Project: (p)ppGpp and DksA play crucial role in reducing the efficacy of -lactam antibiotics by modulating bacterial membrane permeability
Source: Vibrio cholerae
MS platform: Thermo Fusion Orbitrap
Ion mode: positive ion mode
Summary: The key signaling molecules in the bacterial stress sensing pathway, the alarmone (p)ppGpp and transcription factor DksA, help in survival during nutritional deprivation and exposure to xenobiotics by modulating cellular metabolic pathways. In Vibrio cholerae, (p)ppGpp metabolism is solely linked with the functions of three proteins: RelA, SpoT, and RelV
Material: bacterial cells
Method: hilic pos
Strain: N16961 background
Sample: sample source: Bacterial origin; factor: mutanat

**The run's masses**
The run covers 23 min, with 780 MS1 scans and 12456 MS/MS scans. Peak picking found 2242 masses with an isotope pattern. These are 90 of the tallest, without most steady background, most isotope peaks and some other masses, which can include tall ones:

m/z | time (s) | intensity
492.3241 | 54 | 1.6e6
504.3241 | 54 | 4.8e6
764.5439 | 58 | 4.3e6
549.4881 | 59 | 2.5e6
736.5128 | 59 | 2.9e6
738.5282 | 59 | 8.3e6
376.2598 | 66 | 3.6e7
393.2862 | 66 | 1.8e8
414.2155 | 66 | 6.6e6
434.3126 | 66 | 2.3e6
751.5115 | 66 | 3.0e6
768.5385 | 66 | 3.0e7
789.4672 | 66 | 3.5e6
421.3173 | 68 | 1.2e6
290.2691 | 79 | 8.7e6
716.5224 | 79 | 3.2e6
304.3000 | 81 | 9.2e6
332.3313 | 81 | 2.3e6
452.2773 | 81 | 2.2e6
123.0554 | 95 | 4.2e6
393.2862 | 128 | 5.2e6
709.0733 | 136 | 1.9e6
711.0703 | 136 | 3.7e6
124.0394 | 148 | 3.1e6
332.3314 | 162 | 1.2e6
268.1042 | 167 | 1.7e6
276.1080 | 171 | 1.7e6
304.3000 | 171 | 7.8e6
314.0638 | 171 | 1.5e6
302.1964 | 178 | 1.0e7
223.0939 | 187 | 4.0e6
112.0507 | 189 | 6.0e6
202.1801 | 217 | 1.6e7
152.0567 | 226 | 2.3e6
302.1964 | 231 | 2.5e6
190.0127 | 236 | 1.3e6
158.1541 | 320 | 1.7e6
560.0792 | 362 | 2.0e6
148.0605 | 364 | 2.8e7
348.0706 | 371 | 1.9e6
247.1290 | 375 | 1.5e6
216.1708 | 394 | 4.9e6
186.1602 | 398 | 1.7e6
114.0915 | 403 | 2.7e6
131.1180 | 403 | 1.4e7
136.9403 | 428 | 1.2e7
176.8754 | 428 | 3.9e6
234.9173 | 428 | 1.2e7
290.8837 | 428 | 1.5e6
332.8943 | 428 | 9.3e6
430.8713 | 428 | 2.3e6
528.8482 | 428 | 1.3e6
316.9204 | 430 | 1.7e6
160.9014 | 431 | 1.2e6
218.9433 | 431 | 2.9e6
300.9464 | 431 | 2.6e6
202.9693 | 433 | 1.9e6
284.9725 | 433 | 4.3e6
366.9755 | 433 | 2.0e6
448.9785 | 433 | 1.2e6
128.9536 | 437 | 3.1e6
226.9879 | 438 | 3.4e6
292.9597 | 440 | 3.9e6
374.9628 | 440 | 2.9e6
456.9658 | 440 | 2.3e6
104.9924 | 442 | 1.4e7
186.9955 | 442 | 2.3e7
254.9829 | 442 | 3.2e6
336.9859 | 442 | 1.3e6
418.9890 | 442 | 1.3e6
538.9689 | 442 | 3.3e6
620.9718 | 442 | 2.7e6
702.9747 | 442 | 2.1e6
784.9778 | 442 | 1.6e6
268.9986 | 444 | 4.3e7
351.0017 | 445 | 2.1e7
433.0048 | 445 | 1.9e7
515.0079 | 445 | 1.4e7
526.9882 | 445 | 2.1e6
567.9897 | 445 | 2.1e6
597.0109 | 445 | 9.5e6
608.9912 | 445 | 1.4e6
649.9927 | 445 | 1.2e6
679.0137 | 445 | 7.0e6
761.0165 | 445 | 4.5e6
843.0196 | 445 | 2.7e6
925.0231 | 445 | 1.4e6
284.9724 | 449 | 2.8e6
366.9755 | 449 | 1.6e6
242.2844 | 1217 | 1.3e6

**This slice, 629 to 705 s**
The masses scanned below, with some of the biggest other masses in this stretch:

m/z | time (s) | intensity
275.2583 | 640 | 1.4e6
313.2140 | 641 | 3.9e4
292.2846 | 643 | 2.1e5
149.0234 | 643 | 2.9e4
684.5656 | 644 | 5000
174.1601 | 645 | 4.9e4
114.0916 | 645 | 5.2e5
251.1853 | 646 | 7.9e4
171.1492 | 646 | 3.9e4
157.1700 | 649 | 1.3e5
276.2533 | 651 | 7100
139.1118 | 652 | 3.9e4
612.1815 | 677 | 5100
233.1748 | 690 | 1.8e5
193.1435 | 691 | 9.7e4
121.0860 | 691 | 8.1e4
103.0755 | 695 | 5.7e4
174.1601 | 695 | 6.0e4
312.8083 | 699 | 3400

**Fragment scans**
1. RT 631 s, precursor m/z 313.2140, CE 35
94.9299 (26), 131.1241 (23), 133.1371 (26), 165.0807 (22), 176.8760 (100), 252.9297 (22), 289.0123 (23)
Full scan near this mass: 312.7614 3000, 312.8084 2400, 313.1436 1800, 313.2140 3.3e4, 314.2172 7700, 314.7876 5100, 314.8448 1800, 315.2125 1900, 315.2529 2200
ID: Composition C16H34KO3+; not identified further. This ion alone may not settle the call. Some main peaks are unassigned, so the spectrum may be mixed.

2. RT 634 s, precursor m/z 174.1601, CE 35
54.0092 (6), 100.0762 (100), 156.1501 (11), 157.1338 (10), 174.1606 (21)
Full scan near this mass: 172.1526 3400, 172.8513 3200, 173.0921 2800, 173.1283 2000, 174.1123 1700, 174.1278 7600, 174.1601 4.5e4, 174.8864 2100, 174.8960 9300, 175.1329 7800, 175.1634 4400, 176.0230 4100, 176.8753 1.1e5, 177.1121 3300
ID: Ion C8H20N3O+, likely [M+H]+ of C8H19N3O; structure open. Confidence 0.98. Likely class: Carboxylic acids and derivatives.
Annotated peaks:
  174.1606: C8H20N3O+ precursor
  157.1338: C8H17N2O+ (NH3 lost)
  156.1501: C8H18N3+ (H2O lost)
  100.0762: C5H10NO+ (C3H10N2 lost)
Chance of each structure for C8H19N3O [M+H]+:
  N-[3-(3-aminopropylamino)propyl]acetamide, CC(=O)NCCCNCCCN: 0.21
  N,N-bis(3-aminopropyl)acetamide, CC(=O)N(CCCN)CCCN: 0.08
  other: 0.71

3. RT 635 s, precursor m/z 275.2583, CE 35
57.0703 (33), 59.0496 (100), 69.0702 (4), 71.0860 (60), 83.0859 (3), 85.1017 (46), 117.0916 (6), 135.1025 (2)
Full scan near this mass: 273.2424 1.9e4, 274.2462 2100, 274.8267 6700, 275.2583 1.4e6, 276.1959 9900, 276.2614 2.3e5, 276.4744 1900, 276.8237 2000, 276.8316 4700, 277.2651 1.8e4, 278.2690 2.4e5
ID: Ion C16H35O3+, likely [M+H]+ of C16H34O3; structure open. Confidence 0.99.
Annotated peaks:
  117.0916: C6H13O2+ (C10H22O lost)
  85.1017: C6H13+ (C10H22O3 lost)
  71.0860: C5H11+
  59.0496: C3H7O+
  57.0703: C4H9+
Chance of each structure for C16H34O3 [M+H]+:
  1-(1-decoxypropan-2-yloxy)propan-2-ol, CCCCCCCCCCOCC(C)OCC(C)O: 0.11
  CC(C)CCCC(C)CCOCC(C)OCC(C)O (in silico): 0.08
  other: 0.81

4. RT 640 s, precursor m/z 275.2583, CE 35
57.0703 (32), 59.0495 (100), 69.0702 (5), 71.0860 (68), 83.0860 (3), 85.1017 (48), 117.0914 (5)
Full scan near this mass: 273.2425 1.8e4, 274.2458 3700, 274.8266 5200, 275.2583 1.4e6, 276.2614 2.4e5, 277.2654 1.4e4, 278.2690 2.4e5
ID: Ion C16H35O3+, likely [M+H]+ of C16H34O3; structure open. Confidence 0.99.
Annotated peaks:
  117.0914: C6H13O2+ (C10H22O lost)
  85.1017: C6H13+ (C10H22O3 lost)
  71.0860: C5H11+
  69.0702: C5H9+
  59.0495: C3H7O+
  57.0703: C4H9+
Chance of each structure for C16H34O3 [M+H]+:
  1-(1-decoxypropan-2-yloxy)propan-2-ol, CCCCCCCCCCOCC(C)OCC(C)O: 0.11
  CC(C)CCCC(C)CCOCC(C)OCC(C)O (in silico): 0.08
  other: 0.81

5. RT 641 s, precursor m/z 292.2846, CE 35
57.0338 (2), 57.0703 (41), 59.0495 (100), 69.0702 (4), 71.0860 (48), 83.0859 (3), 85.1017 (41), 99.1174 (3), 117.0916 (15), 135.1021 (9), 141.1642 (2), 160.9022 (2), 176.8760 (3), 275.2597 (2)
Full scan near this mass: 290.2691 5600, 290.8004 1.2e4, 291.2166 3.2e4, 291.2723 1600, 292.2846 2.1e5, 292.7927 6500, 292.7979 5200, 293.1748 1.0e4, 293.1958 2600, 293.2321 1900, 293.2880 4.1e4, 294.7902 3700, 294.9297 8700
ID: Ion C16H38NO3+, likely [M+NH4]+ of C16H34O3; structure open. Confidence 0.95.
Annotated peaks:
  135.1021: C6H15O3+ (C10H23N lost)
  117.0916: C6H13O2+
  85.1017: C6H13+
  71.0860: C5H11+
  69.0702: C5H9+
  59.0495: C3H7O+
  57.0703: C4H9+

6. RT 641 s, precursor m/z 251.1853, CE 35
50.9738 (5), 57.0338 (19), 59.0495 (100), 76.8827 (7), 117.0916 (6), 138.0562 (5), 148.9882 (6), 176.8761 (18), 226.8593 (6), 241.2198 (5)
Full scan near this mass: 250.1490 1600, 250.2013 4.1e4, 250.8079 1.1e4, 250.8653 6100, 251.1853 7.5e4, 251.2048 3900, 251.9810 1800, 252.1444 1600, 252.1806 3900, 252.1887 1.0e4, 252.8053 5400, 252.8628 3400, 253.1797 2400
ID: Composition C12H27O5+; not identified further. This ion alone may not settle the call. Confidence 0.95.
Annotated peaks:
  117.0916: C6H13O2+ (C6H14O3 lost)
  59.0495: C3H7O+ (C9H20O4 lost)
  57.0338: C3H5O+

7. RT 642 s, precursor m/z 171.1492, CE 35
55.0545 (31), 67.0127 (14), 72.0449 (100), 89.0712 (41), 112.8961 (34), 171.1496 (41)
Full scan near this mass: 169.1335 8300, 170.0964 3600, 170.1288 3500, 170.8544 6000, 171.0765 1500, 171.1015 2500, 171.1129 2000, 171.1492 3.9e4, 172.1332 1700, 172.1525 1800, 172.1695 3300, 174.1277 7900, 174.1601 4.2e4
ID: Ion C9H19N2O+, likely [M+H]+ of C9H18N2O; structure open. Confidence 0.95.
Annotated peaks:
  171.1496: C9H19N2O+ precursor
  89.0712: C3H9N2O+ (C6H10 lost)
  72.0449: C3H6NO+ (C6H13N lost)
  55.0545: C4H7+ (C5H12N2O lost)
Chance of each structure for C9H18N2O [M+H]+:
  3-Cyclohexyl-1,1-dimethylurea, CN(C)C(=O)NC1CCCCC1: 0.25
  other: 0.75

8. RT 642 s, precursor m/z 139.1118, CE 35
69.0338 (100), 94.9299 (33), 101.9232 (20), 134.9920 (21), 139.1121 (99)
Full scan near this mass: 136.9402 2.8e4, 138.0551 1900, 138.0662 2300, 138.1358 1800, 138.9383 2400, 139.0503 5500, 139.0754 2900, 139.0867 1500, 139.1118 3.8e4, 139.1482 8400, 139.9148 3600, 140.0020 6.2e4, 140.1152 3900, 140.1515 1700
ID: Composition C9H15O+; not identified further. Confidence 1.00.
Annotated peaks:
  139.1121: C9H15O+ precursor
  69.0338: C4H5O+ (C5H10 lost)
Chance of each structure for C9H14O [M+H]+:
  Isophorone, CC1=CC(=O)CC(C)(C)C1: 0.34
  other: 0.66

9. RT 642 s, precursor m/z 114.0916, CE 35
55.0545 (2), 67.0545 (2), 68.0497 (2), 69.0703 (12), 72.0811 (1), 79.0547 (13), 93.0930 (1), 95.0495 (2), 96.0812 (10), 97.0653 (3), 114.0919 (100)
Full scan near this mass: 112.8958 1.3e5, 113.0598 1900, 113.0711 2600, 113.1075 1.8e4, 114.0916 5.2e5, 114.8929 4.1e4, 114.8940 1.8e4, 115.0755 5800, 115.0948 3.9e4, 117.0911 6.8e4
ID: Composition C6H12NO+; not identified further. Confidence 1.00.
Annotated peaks:
  114.0919: C6H12NO+ precursor
  97.0653: C6H9O+ (NH3 lost)
  96.0812: C6H10N+ (H2O lost)
  79.0547: C6H7+ (H2O + NH3 lost)
  72.0811: C4H10N+ (C2H2O lost)
  69.0703: C5H9+ (CH3NO lost)
  68.0497: C4H6N+ (C2H6O lost)
  67.0545: C5H7+ (CH5NO lost)
  55.0545: C4H7+ (C2H5NO lost)

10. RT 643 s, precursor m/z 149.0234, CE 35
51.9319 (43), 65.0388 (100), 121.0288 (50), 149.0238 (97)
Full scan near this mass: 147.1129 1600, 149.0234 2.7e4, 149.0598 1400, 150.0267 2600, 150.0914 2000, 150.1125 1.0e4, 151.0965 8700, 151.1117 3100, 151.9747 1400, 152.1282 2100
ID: Composition C8H5O3+; not identified further. Confidence 0.99.
Annotated peaks:
  149.0238: C8H5O3+ precursor
  121.0288: C7H5O2+ (CO lost)
  65.0388: C5H5+ (C3O3 lost)

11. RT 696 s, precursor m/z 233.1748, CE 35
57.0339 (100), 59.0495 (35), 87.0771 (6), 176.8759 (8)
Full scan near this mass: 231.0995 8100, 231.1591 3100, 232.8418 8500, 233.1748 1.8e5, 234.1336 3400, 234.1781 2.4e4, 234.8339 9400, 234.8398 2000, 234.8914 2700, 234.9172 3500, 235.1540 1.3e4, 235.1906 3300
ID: Best ion formula, uncertain: C12H25O4+. Confidence 0.88.
Annotated peaks:
  59.0495: C3H7O+ (C9H18O3 lost)
  57.0339: C3H5O+ (C9H20O3 lost)
Chance of each structure:
  CC(O)COC(C)COCC(C)OCC(C)O as [M+H-H2O]+: 0.04
  Tetrapropylene glycol, CC(O)COC(C)COC(C)COC(C)CO as [M+H-H2O]+: 0.04
  CC=COCC(C)OCC(C)OCC(C)O as [M+H]+: 0.03
  other: 0.89

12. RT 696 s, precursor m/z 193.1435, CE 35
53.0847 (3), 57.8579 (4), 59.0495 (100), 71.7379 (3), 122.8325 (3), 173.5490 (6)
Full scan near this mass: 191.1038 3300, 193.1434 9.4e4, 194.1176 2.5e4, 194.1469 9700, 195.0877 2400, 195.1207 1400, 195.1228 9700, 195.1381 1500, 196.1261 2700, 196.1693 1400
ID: Composition C9H21O4+; not identified further. A better scan would help confirm this. Confidence 0.96.
Annotated peaks:
  59.0495: C3H7O+ (C6H14O3 lost)
Chance of each structure for C9H20O4 [M+H]+:
  3-[3-(3-hydroxypropoxy)propoxy]propan-1-ol, OCCCOCCCOCCCO: 0.13
  CC(CO)OCCCOCCCO (in silico): 0.07
  CCOCCC(OCC)OCCO (in silico): 0.03
  other: 0.77

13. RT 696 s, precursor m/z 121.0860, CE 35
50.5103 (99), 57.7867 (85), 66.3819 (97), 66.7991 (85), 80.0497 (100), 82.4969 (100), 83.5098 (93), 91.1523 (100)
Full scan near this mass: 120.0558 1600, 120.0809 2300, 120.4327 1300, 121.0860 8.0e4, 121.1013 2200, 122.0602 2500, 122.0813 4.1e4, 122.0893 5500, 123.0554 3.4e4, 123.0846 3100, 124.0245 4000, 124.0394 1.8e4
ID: Composition C5H13O3+; not identified further. A better scan would help confirm this. Some main peaks are unassigned, so the spectrum may be mixed.

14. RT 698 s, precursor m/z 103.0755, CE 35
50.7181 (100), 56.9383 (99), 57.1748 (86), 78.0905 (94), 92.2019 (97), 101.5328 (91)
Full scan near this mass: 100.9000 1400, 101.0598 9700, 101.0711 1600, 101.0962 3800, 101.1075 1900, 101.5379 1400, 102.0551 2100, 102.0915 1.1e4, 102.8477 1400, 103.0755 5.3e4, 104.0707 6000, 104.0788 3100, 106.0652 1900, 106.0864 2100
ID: Composition C5H11O2+; not identified further. A better scan would help confirm this. Some main peaks are unassigned, so the spectrum may be mixed.

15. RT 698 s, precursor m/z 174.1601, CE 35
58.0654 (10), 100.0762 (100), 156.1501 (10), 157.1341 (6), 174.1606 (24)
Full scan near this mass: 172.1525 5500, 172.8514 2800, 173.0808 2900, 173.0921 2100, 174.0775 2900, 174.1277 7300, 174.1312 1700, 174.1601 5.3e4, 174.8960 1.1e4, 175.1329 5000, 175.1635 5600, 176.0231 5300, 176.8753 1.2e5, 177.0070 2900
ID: Tentatively N-[3-(3-aminopropylamino)propyl]acetamide, CC(=O)NCCCNCCCN (C8H19N3O, [M+H]+). Confidence 0.52. Likely class: Carboxylic acids and derivatives.
Annotated peaks:
  174.1606: C8H20N3O+ precursor
  157.1341: C8H17N2O+ (NH3 lost)
  156.1501: C8H18N3+ (H2O lost)
  100.0762: C5H10NO+ (C3H10N2 lost)
  58.0654: C3H8N+ (C5H12N2O lost)
Chance of each structure for C8H19N3O [M+H]+:
  N-[3-(3-aminopropylamino)propyl]acetamide, CC(=O)NCCCNCCCN: 0.52
  other: 0.48

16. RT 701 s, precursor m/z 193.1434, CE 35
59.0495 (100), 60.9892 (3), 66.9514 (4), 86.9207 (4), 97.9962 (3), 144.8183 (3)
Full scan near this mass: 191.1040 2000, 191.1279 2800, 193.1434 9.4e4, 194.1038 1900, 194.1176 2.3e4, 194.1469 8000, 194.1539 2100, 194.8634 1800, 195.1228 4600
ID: Best ion formula, uncertain: C9H21O4+. Confidence 0.88.
Annotated peaks:
  59.0495: C3H7O+ (C6H14O3 lost)

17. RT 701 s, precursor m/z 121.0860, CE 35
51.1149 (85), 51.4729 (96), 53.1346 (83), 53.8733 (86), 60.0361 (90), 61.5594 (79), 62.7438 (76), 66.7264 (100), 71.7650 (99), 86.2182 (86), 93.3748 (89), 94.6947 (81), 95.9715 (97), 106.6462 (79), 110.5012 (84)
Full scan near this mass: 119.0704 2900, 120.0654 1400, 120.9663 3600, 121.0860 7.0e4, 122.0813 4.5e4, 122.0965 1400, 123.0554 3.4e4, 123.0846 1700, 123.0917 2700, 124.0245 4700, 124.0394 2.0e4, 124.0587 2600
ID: Best ion formula, uncertain: C5H13O3+. This ion alone may not settle the call. Some main peaks are unassigned, so the spectrum may be mixed.

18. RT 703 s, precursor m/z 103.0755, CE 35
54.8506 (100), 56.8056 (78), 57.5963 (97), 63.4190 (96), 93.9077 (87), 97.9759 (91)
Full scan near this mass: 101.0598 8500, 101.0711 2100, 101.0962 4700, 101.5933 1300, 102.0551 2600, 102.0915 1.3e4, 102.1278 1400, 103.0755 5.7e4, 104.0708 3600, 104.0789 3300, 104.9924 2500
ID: Best ion formula, uncertain: C5H11O2+. A better scan would help confirm this. Some main peaks are unassigned, so the spectrum may be mixed.

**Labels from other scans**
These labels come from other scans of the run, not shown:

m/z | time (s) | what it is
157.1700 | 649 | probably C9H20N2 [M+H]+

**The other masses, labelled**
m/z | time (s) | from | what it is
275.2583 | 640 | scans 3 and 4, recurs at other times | probably C16H34O3 [M+H]+ (perhaps background, or a peak's tail)
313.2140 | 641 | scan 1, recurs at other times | probably C16H34KO3+ (the spectrum may be mixed) (perhaps background, or a peak's tail)
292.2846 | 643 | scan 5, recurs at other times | probably C16H34O3 [M+NH4]+ (perhaps background, or a peak's tail)
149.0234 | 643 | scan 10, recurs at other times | C8H5O3+ (perhaps background, or a peak's tail)
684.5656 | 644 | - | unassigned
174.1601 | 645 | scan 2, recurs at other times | probably C8H19N3O [M+H]+ (perhaps background, or a peak's tail)
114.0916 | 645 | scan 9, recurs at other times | C6H12NO+ (perhaps background, or a peak's tail)
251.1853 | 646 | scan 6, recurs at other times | probably C12H27O5+ (perhaps background, or a peak's tail)
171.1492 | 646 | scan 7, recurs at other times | probably C9H18N2O [M+H]+ (perhaps background, or a peak's tail)
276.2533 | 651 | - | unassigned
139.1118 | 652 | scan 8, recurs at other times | C9H15O+ (perhaps background, or a peak's tail)
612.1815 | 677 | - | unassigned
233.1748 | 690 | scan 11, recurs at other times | tentatively C12H25O4+ (perhaps background, or a peak's tail)
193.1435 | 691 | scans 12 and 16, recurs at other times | probably C9H21O4+ (perhaps background, or a peak's tail)
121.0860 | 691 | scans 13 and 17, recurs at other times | probably C5H13O3+ (the spectrum may be mixed) (perhaps background, or a peak's tail)
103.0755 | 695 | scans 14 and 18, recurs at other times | probably C5H11O2+ (the spectrum may be mixed) (perhaps background, or a peak's tail)
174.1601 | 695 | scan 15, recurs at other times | tentatively N-[3-(3-aminopropylamino)propyl]acetamide, C8H19N3O [M+H]+ (perhaps background, or a peak's tail)
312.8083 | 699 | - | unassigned